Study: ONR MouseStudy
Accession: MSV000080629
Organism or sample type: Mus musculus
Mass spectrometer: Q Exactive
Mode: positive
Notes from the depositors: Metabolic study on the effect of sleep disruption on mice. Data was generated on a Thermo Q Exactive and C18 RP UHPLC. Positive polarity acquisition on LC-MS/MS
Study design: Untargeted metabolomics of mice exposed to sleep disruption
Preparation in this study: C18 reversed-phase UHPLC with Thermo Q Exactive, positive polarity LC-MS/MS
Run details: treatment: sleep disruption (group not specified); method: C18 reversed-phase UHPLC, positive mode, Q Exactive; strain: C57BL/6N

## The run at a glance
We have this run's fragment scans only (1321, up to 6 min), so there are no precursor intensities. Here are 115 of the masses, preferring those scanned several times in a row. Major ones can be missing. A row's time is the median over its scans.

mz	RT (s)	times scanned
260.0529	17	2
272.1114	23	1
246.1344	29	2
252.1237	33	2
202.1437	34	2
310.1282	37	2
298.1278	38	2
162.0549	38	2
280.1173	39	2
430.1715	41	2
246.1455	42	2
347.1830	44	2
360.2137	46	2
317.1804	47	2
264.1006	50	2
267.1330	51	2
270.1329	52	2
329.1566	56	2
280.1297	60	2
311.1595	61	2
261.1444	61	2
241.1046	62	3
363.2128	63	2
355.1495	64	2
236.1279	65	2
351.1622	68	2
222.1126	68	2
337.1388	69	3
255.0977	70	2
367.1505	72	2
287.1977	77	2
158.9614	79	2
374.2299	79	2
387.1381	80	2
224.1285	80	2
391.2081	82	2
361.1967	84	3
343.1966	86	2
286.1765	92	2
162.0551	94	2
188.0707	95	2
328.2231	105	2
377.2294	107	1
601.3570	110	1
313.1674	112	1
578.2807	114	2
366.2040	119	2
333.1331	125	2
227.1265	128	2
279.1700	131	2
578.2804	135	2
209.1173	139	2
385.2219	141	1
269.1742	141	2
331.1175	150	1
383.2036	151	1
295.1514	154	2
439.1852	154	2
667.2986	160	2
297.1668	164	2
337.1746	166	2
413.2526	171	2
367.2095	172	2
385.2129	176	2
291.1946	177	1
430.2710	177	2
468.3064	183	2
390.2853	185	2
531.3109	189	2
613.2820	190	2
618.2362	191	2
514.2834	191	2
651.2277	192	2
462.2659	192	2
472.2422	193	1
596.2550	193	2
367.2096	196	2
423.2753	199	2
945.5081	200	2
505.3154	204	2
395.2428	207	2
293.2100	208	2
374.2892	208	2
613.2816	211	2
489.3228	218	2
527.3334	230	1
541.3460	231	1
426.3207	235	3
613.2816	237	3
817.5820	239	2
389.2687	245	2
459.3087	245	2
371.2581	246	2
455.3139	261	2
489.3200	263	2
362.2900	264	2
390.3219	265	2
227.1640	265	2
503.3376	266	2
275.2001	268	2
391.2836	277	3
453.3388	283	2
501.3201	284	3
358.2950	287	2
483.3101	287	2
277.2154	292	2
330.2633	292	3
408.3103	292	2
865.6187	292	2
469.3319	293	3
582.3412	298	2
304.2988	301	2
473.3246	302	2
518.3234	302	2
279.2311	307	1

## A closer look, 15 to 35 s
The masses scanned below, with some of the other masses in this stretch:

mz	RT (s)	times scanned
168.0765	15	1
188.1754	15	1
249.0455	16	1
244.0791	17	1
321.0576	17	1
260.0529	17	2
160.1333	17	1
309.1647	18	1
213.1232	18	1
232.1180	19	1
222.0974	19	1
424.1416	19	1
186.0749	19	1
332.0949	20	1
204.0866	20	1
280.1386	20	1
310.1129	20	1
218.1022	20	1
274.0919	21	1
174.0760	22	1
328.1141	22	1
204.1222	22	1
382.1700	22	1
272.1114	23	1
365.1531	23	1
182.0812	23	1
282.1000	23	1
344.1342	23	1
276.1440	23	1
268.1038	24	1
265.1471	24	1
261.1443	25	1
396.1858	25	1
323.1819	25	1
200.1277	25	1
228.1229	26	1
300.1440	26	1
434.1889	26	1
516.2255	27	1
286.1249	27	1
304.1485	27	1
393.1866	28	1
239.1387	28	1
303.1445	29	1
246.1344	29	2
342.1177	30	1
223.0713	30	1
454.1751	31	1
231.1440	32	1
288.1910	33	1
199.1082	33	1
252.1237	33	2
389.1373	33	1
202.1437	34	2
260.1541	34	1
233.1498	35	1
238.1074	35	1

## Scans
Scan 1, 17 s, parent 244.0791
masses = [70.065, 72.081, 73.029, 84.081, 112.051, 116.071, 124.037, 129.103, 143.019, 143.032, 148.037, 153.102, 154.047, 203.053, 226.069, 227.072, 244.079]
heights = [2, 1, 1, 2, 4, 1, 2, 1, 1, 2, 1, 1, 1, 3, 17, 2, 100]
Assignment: [M+Na]+ of C8H15NO6; a weak lead is N-acetylglucosamine, CC(=O)NC1C(O)OC(CO)C(O)C1O or something close to it. Class: Organooxygen compounds.
Structure candidates for C8H15NO6 [M+Na]+, most likely first:
N-acetylglucosamine, CC(=O)NC1C(O)OC(CO)C(O)C1O, p=36%
N-Acetyl-D-Mannosamine, CC(=O)NC(C=O)C(O)C(O)C(O)CO, p=12%
something else, p=52%
Fragment ions:
70.065 C4H8N+ (C4H7NaO6 lost)
84.081 C5H10N+ (C3H5NaO6 lost)
116.071 C5H10NO2+ (C3H5NaO4 lost)
124.037 C4H7NNaO2+ (C4H8O4 lost)
143.032 C4H8NaO4+ (C4H7NO2 lost)
203.053 C6H12NaO6+ (C2H3N lost)
226.069 C8H13NNaO5+ (H2O lost)
244.079 C8H15NNaO6+ (precursor)

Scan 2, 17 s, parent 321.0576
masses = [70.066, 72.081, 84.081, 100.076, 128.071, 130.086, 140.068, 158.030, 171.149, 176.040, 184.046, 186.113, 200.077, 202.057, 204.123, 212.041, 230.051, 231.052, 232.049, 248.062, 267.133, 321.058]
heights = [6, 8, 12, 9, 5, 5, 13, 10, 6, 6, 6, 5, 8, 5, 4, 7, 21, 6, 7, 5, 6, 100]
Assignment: Small ions: 84.081 C5H10N+, 72.081 C4H10N+, 70.066 C4H8N+. Possible markers: 84.081 (lysine or pipecolate immonium), 70.066 (proline immonium).

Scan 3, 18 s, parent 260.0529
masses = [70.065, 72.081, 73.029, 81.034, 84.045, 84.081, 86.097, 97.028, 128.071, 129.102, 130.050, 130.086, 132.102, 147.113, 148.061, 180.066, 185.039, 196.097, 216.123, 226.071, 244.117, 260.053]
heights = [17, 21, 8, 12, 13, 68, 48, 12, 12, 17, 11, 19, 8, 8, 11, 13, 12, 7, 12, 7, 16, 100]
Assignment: Appears at about the same time as scan 1, and together they fit one molecule, C8H15NO6, as [M+Na]+ there and [M+K]+ here. From this scan alone: Tentative composition C6H15NO8P+. The call may need more than this one scan.
Structure candidates for C6H14NO8P [M+H]+, most likely first:
glycero-3-phosphoserine, NC(COP(=O)(O)OCC(O)CO)C(=O)O, p=39%
something else, p=61%
Fragment ions:
70.065 C4H8N+ (C2H7O8P lost)
72.081 C4H10N+ (C2H5O8P lost)
73.029 C3H5O2+ (C3H10NO6P lost)
81.034 C5H5O+
84.045 C4H6NO+
84.081 C5H10N+ (CH5O8P lost)
86.097 C5H12N+ (CH3O8P lost)
97.028 C5H5O2+
128.071 C6H10NO2+
130.050 C5H8NO3+
130.086 C6H12NO2+ (H3O6P lost)
148.061 C5H10NO4+ (CH5O4P lost)
260.053 C6H15NO8P+ (precursor)

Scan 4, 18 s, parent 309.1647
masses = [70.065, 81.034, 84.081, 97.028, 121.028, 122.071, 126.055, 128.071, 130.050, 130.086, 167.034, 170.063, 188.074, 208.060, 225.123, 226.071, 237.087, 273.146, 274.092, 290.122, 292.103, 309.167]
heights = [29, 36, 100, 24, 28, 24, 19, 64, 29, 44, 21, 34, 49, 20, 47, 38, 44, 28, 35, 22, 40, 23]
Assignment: Tentatively fructosyl-lysine, NC(CCCCNCC(=O)C(O)C(O)C(O)CO)C(=O)O (C12H24N2O7, [M+H]+). A better scan would help confirm this.
Structure candidates for C12H24N2O7 [M+H]+, most likely first:
fructosyl-lysine, NC(CCCCNCC(=O)C(O)C(O)C(O)CO)C(=O)O, p=51%
NC(CCCCNCC1(O)OCC(O)C(O)C1O)C(=O)O, p=4%
e-Fructoselysine, NC(CCCCNCC1(O)OC(CO)C(O)C1O)C(=O)O, p=4%
something else, p=41%
Fragment ions:
70.065 C4H8N+
81.034 C5H5O+
84.081 C5H10N+
97.028 C5H5O2+
121.028 C7H5O2+
126.055 C6H8NO2+
128.071 C6H10NO2+ (C6H15NO5 lost)
130.050 C5H8NO3+ (C7H17NO4 lost)
130.086 C6H12NO2+ (C6H13NO5 lost)
167.034 C8H7O4+
225.123 C11H17N2O3+
273.146 C12H21N2O5+ (2 H2O lost)
309.167 C12H25N2O7+ (precursor)

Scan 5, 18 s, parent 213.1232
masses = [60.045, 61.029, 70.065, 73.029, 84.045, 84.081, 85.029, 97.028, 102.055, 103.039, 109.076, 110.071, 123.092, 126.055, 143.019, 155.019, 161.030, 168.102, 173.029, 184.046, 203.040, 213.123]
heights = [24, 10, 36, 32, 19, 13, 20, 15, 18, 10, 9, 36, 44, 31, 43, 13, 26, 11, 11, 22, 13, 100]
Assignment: Tentative composition C10H17N2O3+.
Structure candidates for C10H16N2O3 [M+H]+, most likely first:
Pro-Pro, O=C(O)C1CCCN1C(=O)C1CCCN1, p=34%
something else, p=66%
Fragment ions:
60.045 C2H6NO+ (C8H11NO2 lost)
61.029 C2H5O2+ (C8H12N2O lost)
70.065 C4H8N+ (C6H9NO3 lost)
73.029 C3H5O2+ (C7H12N2O lost)
84.045 C4H6NO+ (C6H11NO2 lost)
84.081 C5H10N+ (C5H7NO3 lost)
85.029 C4H5O2+ (C6H12N2O lost)
97.028 C5H5O2+ (C5H12N2O lost)
102.055 C4H8NO2+ (C6H9NO lost)
103.039 C4H7O3+ (C6H10N2 lost)
109.076 C6H9N2+ (C4H8O3 lost)
123.092 C7H11N2+ (C3H6O3 lost)
126.055 C6H8NO2+ (C4H9NO lost)
168.102 C9H14NO2+ (CH3NO lost)
213.123 C10H17N2O3+ (precursor)

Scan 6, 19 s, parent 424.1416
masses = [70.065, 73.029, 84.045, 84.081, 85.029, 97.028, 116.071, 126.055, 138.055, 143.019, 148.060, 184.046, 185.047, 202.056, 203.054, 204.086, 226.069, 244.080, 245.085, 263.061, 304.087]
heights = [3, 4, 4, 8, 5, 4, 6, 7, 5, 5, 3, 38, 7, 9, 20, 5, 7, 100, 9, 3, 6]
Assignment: Tentative composition C14H27NNaO12+. This ion alone may not settle the call.
Fragment ions:
84.081 C5H10N+
85.029 C4H5O2+
116.071 C5H10NO2+
126.055 C6H8NO2+
138.055 C7H8NO2+
184.046 C4H10NO7+
202.056 C4H12NO8+
204.086 C8H14NO5+
226.069 C8H13NNaO5+ (C6H14O7 lost)
244.080 C8H15NNaO6+ (C6H12O6 lost)
304.087 C8H18NO11+ (C6H9NaO lost)

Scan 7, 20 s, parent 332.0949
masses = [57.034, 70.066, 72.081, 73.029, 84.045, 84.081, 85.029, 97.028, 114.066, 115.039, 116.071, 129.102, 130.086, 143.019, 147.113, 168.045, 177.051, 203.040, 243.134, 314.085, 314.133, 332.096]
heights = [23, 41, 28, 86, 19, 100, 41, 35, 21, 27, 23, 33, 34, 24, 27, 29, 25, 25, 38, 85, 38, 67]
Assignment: [M+Na]+ of C11H19NO9; probably N-acetylneuraminate, CC(=O)NC1C(O)CC(O)(C(=O)O)OC1C(O)C(O)CO or a near isomer.
Structure candidates for C11H19NO9 [M+Na]+, most likely first:
N-acetylneuraminate, CC(=O)NC1C(O)CC(O)(C(=O)O)OC1C(O)C(O)CO, p=30%
Aceneuramic acid, CC(=O)NC(C(O)CC(=O)C(=O)O)C(O)C(O)C(O)CO, p=9%
CC(=O)NC1C(O)CC(O)(C(=O)O)OC(C(O)CO)C1O, p=8%
CN(C=O)C1C(O)CC(O)(C(=O)O)OC1C(O)C(O)CO, p=6%
CC(=O)NC1C(O)CC(O)(C(=O)O)OC(CO)C(O)C1O, p=5%
something else, p=42%
Fragment ions:
57.034 C3H5O+
70.066 C4H8N+
72.081 C4H10N+
73.029 C3H5O2+
84.045 C4H6NO+
84.081 C5H10N+
85.029 C4H5O2+
97.028 C5H5O2+
115.039 C5H7O3+
116.071 C5H10NO2+
130.086 C6H12NO2+
168.045 C11H6NO+
314.085 C11H17NNaO8+ (H2O lost)
332.096 C11H19NNaO9+ (precursor)

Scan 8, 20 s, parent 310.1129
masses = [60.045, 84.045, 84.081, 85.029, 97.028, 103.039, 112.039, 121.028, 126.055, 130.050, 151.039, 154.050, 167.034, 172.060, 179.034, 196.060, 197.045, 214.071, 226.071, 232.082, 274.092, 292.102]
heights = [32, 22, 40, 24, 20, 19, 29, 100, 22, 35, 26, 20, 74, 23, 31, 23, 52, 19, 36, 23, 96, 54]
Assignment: Elutes with scan 7, and the two masses fit one molecule, C11H19NO9, as [M+Na]+ there and [M+H]+ here. Tentatively N-acetylneuraminate, CC(=O)NC1C(O)CC(O)(C(=O)O)OC1C(O)C(O)CO (C11H19NO9, [M+H]+).
Structure candidates for C11H19NO9 [M+H]+, most likely first:
N-acetylneuraminate, CC(=O)NC1C(O)CC(O)(C(=O)O)OC1C(O)C(O)CO, p=62%
Aceneuramic acid, CC(=O)NC(C(O)CC(=O)C(=O)O)C(O)C(O)C(O)CO, p=8%
CC(=O)NC(C(O)C(O)CO)C1OC(O)(C(=O)O)CC1O, p=4%
CC(=O)NC1C(O)CC2(OC1C(O)C(O)CO)OC2(O)O, p=3%
something else, p=23%
Fragment ions:
60.045 C2H6NO+
84.045 C4H6NO+
84.081 C5H10N+
85.029 C4H5O2+
97.028 C5H5O2+
103.039 C4H7O3+
112.039 C5H6NO2+ (C6H14O7 lost)
121.028 C7H5O2+
126.055 C6H8NO2+ (C5H12O7 lost)
130.050 C5H8NO3+ (C6H12O6 lost)
151.039 C8H7O3+
154.050 C7H8NO3+
167.034 C8H7O4+
172.060 C7H10NO4+ (C4H10O5 lost)
179.034 C9H7O4+
196.060 C9H10NO4+
197.045 C9H9O5+
214.071 C9H12NO5+
226.071 C10H12NO5+
232.082 C9H14NO6+ (C2H6O3 lost)
274.092 C11H16NO7+ (2 H2O lost)
292.102 C11H18NO8+ (H2O lost)

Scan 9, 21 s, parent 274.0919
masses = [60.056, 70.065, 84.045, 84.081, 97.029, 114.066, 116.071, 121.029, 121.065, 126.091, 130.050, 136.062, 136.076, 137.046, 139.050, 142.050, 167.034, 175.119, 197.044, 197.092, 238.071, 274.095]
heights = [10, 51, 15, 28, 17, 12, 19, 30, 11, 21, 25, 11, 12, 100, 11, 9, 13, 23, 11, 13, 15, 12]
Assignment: The ion is C11H16NO7+. A better scan would help confirm this.
Fragment ions:
70.065 C4H8N+
84.045 C4H6NO+ (C7H10O6 lost)
84.081 C5H10N+ (C6H6O7 lost)
97.029 C5H5O2+ (C6H11NO5 lost)
116.071 C5H10NO2+ (C6H6O5 lost)
121.029 C7H5O2+ (C4H11NO5 lost)
121.065 C8H9O+ (C3H7NO6 lost)
126.091 C7H12NO+ (C4H4O6 lost)
130.050 C5H8NO3+ (C6H8O4 lost)
136.076 C8H10NO+ (C3H6O6 lost)
142.050 C6H8NO3+ (C5H8O4 lost)
167.034 C8H7O4+ (C3H9NO3 lost)
197.044 C9H9O5+ (C2H7NO2 lost)
238.071 C11H12NO5+ (2 H2O lost)
274.095 C11H16NO7+ (precursor)

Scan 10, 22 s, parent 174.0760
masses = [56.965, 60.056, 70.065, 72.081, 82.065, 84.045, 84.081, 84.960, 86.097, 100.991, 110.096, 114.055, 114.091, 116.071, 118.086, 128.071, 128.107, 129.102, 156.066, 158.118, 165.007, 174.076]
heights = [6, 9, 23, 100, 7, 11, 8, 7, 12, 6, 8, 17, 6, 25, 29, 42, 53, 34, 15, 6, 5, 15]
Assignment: C7H12NO4+; most likely C7H11NO4 as [M+H]+. No structure assigned.
Fragment ions:
70.065 C4H8N+ (C3H4O4 lost)
72.081 C4H10N+ (C3H2O4 lost)
82.065 C5H8N+ (C2H4O4 lost)
84.045 C4H6NO+ (C3H6O3 lost)
84.081 C5H10N+ (C2H2O4 lost)
86.097 C5H12N+ (C2O4 lost)
114.055 C5H8NO2+ (C2H4O2 lost)
116.071 C5H10NO2+ (C2H2O2 lost)
118.086 C5H12NO2+ (C2O2 lost)
128.071 C6H10NO2+ (CH2O2 lost)
156.066 C7H10NO3+ (H2O lost)
174.076 C7H12NO4+ (precursor)

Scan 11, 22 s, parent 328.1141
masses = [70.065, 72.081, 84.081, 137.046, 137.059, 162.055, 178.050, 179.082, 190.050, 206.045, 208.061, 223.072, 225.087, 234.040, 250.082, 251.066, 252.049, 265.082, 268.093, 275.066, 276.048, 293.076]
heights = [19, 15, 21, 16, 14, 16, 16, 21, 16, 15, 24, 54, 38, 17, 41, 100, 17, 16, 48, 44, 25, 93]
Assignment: Likely metal adduct ion.

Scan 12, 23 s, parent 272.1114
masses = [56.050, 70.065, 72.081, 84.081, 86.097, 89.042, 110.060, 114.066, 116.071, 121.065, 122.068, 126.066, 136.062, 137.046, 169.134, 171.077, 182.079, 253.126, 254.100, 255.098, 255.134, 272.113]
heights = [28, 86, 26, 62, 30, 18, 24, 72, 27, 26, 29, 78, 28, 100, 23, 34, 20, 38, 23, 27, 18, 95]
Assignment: Mass differences fit H2O to 254.100, C6H10O5 to 110.060. Small ions: 116.071 C5H10NO2+, 86.097 C5H12N+, 84.081 C5H10N+, 72.081 C4H10N+, 70.065 C4H8N+, 56.050 C3H6N+. Possible markers: 86.097 (leucine or isoleucine immonium), 84.081 (lysine or pipecolate immonium), 70.065 (proline immonium).

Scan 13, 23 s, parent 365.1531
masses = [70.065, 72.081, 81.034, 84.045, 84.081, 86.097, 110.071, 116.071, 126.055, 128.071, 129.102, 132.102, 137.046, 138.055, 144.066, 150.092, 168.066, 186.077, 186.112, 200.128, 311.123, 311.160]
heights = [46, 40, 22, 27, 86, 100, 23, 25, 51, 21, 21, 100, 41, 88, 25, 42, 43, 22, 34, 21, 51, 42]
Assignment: Formula candidates: C18H25N2O4S+ 0.63. The first would be C18H24N2O4S as [M+H]+. Under C18H25N2O4S+: assigned product ions: 311.123 C18H19N2OS+, 200.128 C10H18NO3+, 186.112 C9H16NO3+, 186.077 C8H12NO4+, 168.066 C8H10NO3+, 150.092 C9H12NO+, 144.066 C6H10NO3+, 138.055 C7H8NO2+, 132.102 C6H14NO2+, 129.102 C6H13N2O+, 128.071 C6H10NO2+, 126.055 C6H8NO2+, 116.071 C5H10NO2+, 86.097 C5H12N+, 84.081 C5H10N+, 84.045 C4H6NO+, 81.034 C5H5O+, 72.081 C4H10N+, 70.065 C4H8N+. Mass differences fit 3 H2O to 311.123.

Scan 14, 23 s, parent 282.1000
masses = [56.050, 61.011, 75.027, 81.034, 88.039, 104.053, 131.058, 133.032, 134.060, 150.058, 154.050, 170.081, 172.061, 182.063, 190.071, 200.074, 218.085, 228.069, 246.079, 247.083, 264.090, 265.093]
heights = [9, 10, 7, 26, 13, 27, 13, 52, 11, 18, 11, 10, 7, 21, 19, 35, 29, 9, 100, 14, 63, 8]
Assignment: C10H20NO6S+; most likely C10H19NO6S as [M+H]+. No structure assigned.
Structure candidates for C10H19NO6S [M+H]+, most likely first:
CSCCC(NCC(=O)C(O)C(O)CO)C(=O)O, p=12%
something else, p=88%
Fragment ions:
56.050 C3H6N+
61.011 C2H5S+
75.027 C3H7S+
81.034 C5H5O+
88.039 C3H6NO2+ (C7H14O4S lost)
104.053 C4H10NS+ (C6H10O6 lost)
133.032 C5H9O2S+ (C5H11NO4 lost)
134.060 C8H8NO+
150.058 C5H12NO2S+ (C5H8O4 lost)
154.050 C7H8NO3+
170.081 C8H12NO3+
172.061 C7H10NO4+
182.063 C9H12NOS+
190.071 C7H12NO5+ (C3H8OS lost)
200.074 C9H14NO2S+
218.085 C9H16NO3S+ (CH2O2 + H2O lost)
228.069 C10H14NO3S+ (3 H2O lost)
246.079 C10H16NO4S+ (2 H2O lost)
264.090 C10H18NO5S+ (H2O lost)

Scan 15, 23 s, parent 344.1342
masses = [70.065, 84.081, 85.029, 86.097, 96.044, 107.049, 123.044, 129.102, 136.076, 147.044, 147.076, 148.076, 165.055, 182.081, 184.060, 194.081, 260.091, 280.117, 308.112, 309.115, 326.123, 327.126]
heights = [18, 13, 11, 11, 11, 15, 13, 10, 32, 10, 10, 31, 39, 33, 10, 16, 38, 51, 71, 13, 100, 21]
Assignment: [M+H]+ of C15H21NO8; probably N-Fructosyl tyrosine, O=C(O)C(Cc1ccc(O)cc1)NCC1(O)OC(CO)C(O)C1O or a near isomer. Class: Carboxylic acids and derivatives.
Structure candidates for C15H21NO8 [M+H]+, most likely first:
N-Fructosyl tyrosine, O=C(O)C(Cc1ccc(O)cc1)NCC1(O)OC(CO)C(O)C1O, p=27%
N-(1-deoxy-fructopyranos-1-yl)-tyrosine betaine, O=C(O)C(Cc1ccc(O)cc1)NCC1(O)OCC(O)C(O)C1O, p=15%
O=C(O)C(Cc1ccc(O)cc1)NCC(=O)C(O)C(O)C(O)CO, p=3%
something else, p=55%
Fragment ions:
70.065 C4H8N+
84.081 C5H10N+
85.029 C4H5O2+
86.097 C5H12N+
96.044 C5H6NO+
107.049 C7H7O+
123.044 C7H7O2+
136.076 C8H10NO+
147.044 C9H7O2+ (C6H15NO6 lost)
148.076 C9H10NO+ (C6H12O7 lost)
165.055 C9H9O3+ (C6H13NO5 lost)
182.081 C9H12NO3+ (C6H10O5 lost)
184.060 C8H10NO4+ (C7H12O4 lost)
194.081 C10H12NO3+ (C5H10O5 lost)
260.091 C14H14NO4+
280.117 C14H18NO5+ (CH2O2 + H2O lost)
308.112 C15H18NO6+ (2 H2O lost)
326.123 C15H20NO7+ (H2O lost)

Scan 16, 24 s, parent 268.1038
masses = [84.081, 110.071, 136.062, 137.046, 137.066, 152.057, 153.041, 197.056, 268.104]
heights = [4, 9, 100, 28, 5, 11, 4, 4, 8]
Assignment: Likely Adenosine, Nc1ncnc2c1ncn2C1OC(CO)C(O)C1O (C10H13N5O4, [M+H]+). Class: Purine nucleosides.
Structure candidates for C10H13N5O4 [M+H]+, most likely first:
Adenosine, Nc1ncnc2c1ncn2C1OC(CO)C(O)C1O, p=78%
something else, p=22%
Fragment ions:
110.071 C5H8N3+ (C5H6N2O4 lost)
136.062 C5H6N5+ protonated adenine
137.046 C5H5N4O+ (C5H9NO3 lost)
152.057 C5H6N5O+ (C5H8O3 lost)
197.056 C8H9N2O4+ (C2H5N3 lost)
268.104 C10H14N5O4+ (precursor)

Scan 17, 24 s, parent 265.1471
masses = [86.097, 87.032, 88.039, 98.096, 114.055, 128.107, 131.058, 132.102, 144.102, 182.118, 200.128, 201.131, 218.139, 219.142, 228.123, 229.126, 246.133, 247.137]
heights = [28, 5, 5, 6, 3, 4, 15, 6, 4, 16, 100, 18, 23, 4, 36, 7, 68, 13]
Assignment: C11H22NO6+; most likely C11H21NO6 as [M+H]+. No structure assigned. The selected precursor is its M+1 isotope peak.

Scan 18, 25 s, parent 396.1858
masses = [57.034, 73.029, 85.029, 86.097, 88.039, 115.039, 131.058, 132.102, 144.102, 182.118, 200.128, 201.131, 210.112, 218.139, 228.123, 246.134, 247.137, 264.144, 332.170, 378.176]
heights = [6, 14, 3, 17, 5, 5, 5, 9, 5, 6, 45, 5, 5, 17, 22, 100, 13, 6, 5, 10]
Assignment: C16H30NO10+; most likely C16H29NO10 as [M+H]+. No structure assigned.
Fragment ions:
57.034 C3H5O+
73.029 C3H5O2+
86.097 C5H12N+
88.039 C3H6NO2+
115.039 C5H7O3+
132.102 C6H14NO2+
144.102 C7H14NO2+
182.118 C10H16NO2+
200.128 C10H18NO3+ (C6H12O7 lost)
210.112 C11H16NO3+
218.139 C10H20NO4+ (C6H10O6 lost)
228.123 C11H18NO4+ (C5H12O6 lost)
246.134 C11H20NO5+ (C5H10O5 lost)
264.144 C11H22NO6+ (C5H8O4 lost)
332.170 C15H26NO7+ (CH2O2 + H2O lost)
378.176 C16H28NO9+ (H2O lost)

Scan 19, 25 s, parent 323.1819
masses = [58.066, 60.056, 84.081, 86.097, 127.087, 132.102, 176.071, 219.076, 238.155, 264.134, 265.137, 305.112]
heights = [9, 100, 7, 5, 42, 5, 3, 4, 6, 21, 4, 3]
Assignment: Tentative composition C14H23N6O3+.
Fragment ions:
58.066 C3H8N+
84.081 C5H10N+
86.097 C5H12N+
127.087 C6H11N2O+ (C8H12N4O2 lost)
132.102 C6H14NO2+ (C8H9N5O lost)
238.155 C12H20N3O2+ (C2H3N3O lost)
264.134 C13H18N3O3+ (CH5N3 lost)

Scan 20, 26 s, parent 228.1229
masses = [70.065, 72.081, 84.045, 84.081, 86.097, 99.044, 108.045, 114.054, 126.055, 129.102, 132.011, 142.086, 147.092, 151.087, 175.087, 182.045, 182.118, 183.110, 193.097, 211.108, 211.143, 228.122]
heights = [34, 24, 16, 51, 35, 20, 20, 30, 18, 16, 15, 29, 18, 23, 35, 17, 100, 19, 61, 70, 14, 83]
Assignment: C11H18NO4+; most likely C11H17NO4 as [M+H]+. No structure assigned.
Fragment ions:
70.065 C4H8N+ (C7H10O4 lost)
72.081 C4H10N+ (C7H8O4 lost)
84.045 C4H6NO+ (C7H12O3 lost)
84.081 C5H10N+ (C6H8O4 lost)
86.097 C5H12N+ (C6H6O4 lost)
99.044 C5H7O2+ (C6H11NO2 lost)
108.045 C6H6NO+ (C5H12O3 lost)
114.054 C5H8NO2+ (C6H10O2 lost)
126.055 C6H8NO2+ (C5H10O2 lost)
142.086 C7H12NO2+ (C4H6O2 lost)
182.118 C10H16NO2+ (CH2O2 lost)
228.122 C11H18NO4+ (precursor)

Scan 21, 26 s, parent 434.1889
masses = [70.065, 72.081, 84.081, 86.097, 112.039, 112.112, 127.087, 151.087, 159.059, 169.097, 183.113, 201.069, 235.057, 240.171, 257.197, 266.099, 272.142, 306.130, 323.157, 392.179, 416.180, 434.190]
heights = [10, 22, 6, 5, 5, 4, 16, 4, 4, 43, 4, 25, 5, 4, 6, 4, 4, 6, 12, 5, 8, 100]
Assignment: C17H32N5O4S2+; most likely C17H31N5O4S2 as [M+H]+. No structure assigned. Class: Carboxylic acids and derivatives.
Fragment ions:
70.065 C4H8N+
72.081 C4H10N+
84.081 C5H10N+
86.097 C5H12N+
112.039 C5H6NO2+
112.112 C7H14N+
127.087 C6H11N2O+
151.087 C8H11N2O+
159.059 C6H11N2OS+
169.097 C8H13N2O2+
183.113 C9H15N2O2+
240.171 C12H22N3O2+ (C5H10N2O2S2 lost)
257.197 C12H25N4O2+ (C5H7NO2S2 lost)
266.099 C9H20N3O2S2+ (C8H12N2O2 lost)
272.142 C12H22N3O2S+ (C5H10N2O2S lost)
306.130 C12H24N3O2S2+ (C5H8N2O2 lost)
323.157 C12H27N4O2S2+ (C5H5NO2 lost)
392.179 C15H30N5O3S2+ (C2H2O lost)
416.180 C17H30N5O3S2+ (H2O lost)
434.190 C17H32N5O4S2+ (precursor)

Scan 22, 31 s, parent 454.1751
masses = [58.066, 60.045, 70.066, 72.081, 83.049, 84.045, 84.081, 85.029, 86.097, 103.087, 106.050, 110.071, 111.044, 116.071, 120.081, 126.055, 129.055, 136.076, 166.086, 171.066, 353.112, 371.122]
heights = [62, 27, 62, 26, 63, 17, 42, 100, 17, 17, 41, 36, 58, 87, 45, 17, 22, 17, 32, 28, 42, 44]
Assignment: Small ions: 120.081 C8H10N+, 116.071 C5H10NO2+, 106.050 C3H8NO3+, 103.087 C4H11N2O+, 86.097 C5H12N+, 85.029 C4H5O2+, 84.081 C5H10N+, 84.045 C4H6NO+, 72.081 C4H10N+, 70.066 C4H8N+, 60.045 C2H6NO+, 58.066 C3H8N+. Possible markers: 120.081 (phenylalanine immonium), 86.097 (leucine or isoleucine immonium), 84.081 (lysine or pipecolate immonium).

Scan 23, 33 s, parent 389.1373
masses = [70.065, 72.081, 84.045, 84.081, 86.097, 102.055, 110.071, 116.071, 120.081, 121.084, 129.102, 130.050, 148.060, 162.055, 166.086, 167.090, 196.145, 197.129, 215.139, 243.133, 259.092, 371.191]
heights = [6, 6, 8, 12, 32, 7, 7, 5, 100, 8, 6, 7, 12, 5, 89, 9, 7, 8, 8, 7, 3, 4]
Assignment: Formula candidates: C16H25N2O7S+ 0.15. Small ions: 130.050 C5H8NO3+, 120.081 C8H10N+, 116.071 C5H10NO2+, 102.055 C4H8NO2+, 86.097 C5H12N+, 84.081 C5H10N+, 84.045 C4H6NO+, 72.081 C4H10N+, 70.065 C4H8N+. Possible markers: 120.081 (phenylalanine immonium), 86.097 (leucine or isoleucine immonium).

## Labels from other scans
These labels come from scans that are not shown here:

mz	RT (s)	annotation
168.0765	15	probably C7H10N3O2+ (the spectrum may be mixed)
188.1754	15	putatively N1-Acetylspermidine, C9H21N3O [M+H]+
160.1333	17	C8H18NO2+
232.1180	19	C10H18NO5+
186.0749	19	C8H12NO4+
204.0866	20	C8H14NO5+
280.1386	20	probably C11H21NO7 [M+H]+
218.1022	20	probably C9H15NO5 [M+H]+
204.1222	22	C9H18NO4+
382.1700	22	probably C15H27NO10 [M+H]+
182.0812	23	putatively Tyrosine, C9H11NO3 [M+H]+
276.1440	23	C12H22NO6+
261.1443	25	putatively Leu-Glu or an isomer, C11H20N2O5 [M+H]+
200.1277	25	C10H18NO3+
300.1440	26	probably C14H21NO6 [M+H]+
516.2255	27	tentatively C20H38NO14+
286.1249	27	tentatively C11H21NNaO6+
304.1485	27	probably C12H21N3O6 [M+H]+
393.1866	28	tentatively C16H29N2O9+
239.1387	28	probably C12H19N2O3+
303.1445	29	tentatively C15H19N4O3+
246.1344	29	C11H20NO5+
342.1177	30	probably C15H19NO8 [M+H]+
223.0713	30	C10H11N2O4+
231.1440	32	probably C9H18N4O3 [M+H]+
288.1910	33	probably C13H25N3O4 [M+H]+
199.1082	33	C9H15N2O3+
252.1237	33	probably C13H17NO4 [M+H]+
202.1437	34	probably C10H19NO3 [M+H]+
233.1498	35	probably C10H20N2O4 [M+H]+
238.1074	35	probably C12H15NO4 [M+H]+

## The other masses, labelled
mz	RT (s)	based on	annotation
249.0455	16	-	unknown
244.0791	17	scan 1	tentatively N-acetylglucosamine or an isomer, C8H15NO6 [M+Na]+
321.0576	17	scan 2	unknown
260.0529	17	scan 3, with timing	tentatively C6H15NO8P+, though it may just be [M+K]+ of the molecule that gives 244.0791 (tentatively N-acetylglucosamine or an isomer)
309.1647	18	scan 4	tentatively fructosyl-lysine, C12H24N2O7 [M+H]+
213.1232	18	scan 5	tentatively C10H17N2O3+
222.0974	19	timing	probably [M+H]+ of the molecule that gives 244.0791 (tentatively N-acetylglucosamine or an isomer)
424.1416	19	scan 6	tentatively C14H27NNaO12+
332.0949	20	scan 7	likely N-acetylneuraminate or an isomer, C11H19NO9 [M+Na]+
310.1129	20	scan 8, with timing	probably [M+H]+ of the molecule that gives 332.0949 (likely N-acetylneuraminate or an isomer)
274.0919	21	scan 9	probably C11H16NO7+
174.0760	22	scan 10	probably C7H11NO4 [M+H]+
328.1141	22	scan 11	probably a metal adduct ion
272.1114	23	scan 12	unknown
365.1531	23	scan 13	unknown
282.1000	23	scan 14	probably C10H19NO6S [M+H]+
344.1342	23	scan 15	likely N-Fructosyl tyrosine or an isomer, C15H21NO8 [M+H]+
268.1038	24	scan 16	likely Adenosine, C10H13N5O4 [M+H]+
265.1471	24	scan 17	perhaps an isotope peak of C11H22NO6+
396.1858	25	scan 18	probably C16H29NO10 [M+H]+
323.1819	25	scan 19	tentatively C14H23N6O3+
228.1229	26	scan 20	probably C11H17NO4 [M+H]+
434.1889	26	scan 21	probably C17H31N5O4S2 [M+H]+
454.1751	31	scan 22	unknown
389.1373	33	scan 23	unknown
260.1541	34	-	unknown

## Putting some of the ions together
- At 17 s, 2 masses probably come from one molecule, tentatively N-acetylglucosamine or an isomer (C8H15NO6): 244.0791 [M+Na]+ and 222.0974 [M+H]+.
- At 20 s, 2 masses probably come from one molecule, likely N-acetylneuraminate or an isomer (C11H19NO9): 332.0949 [M+Na]+ and 310.1129 [M+H]+.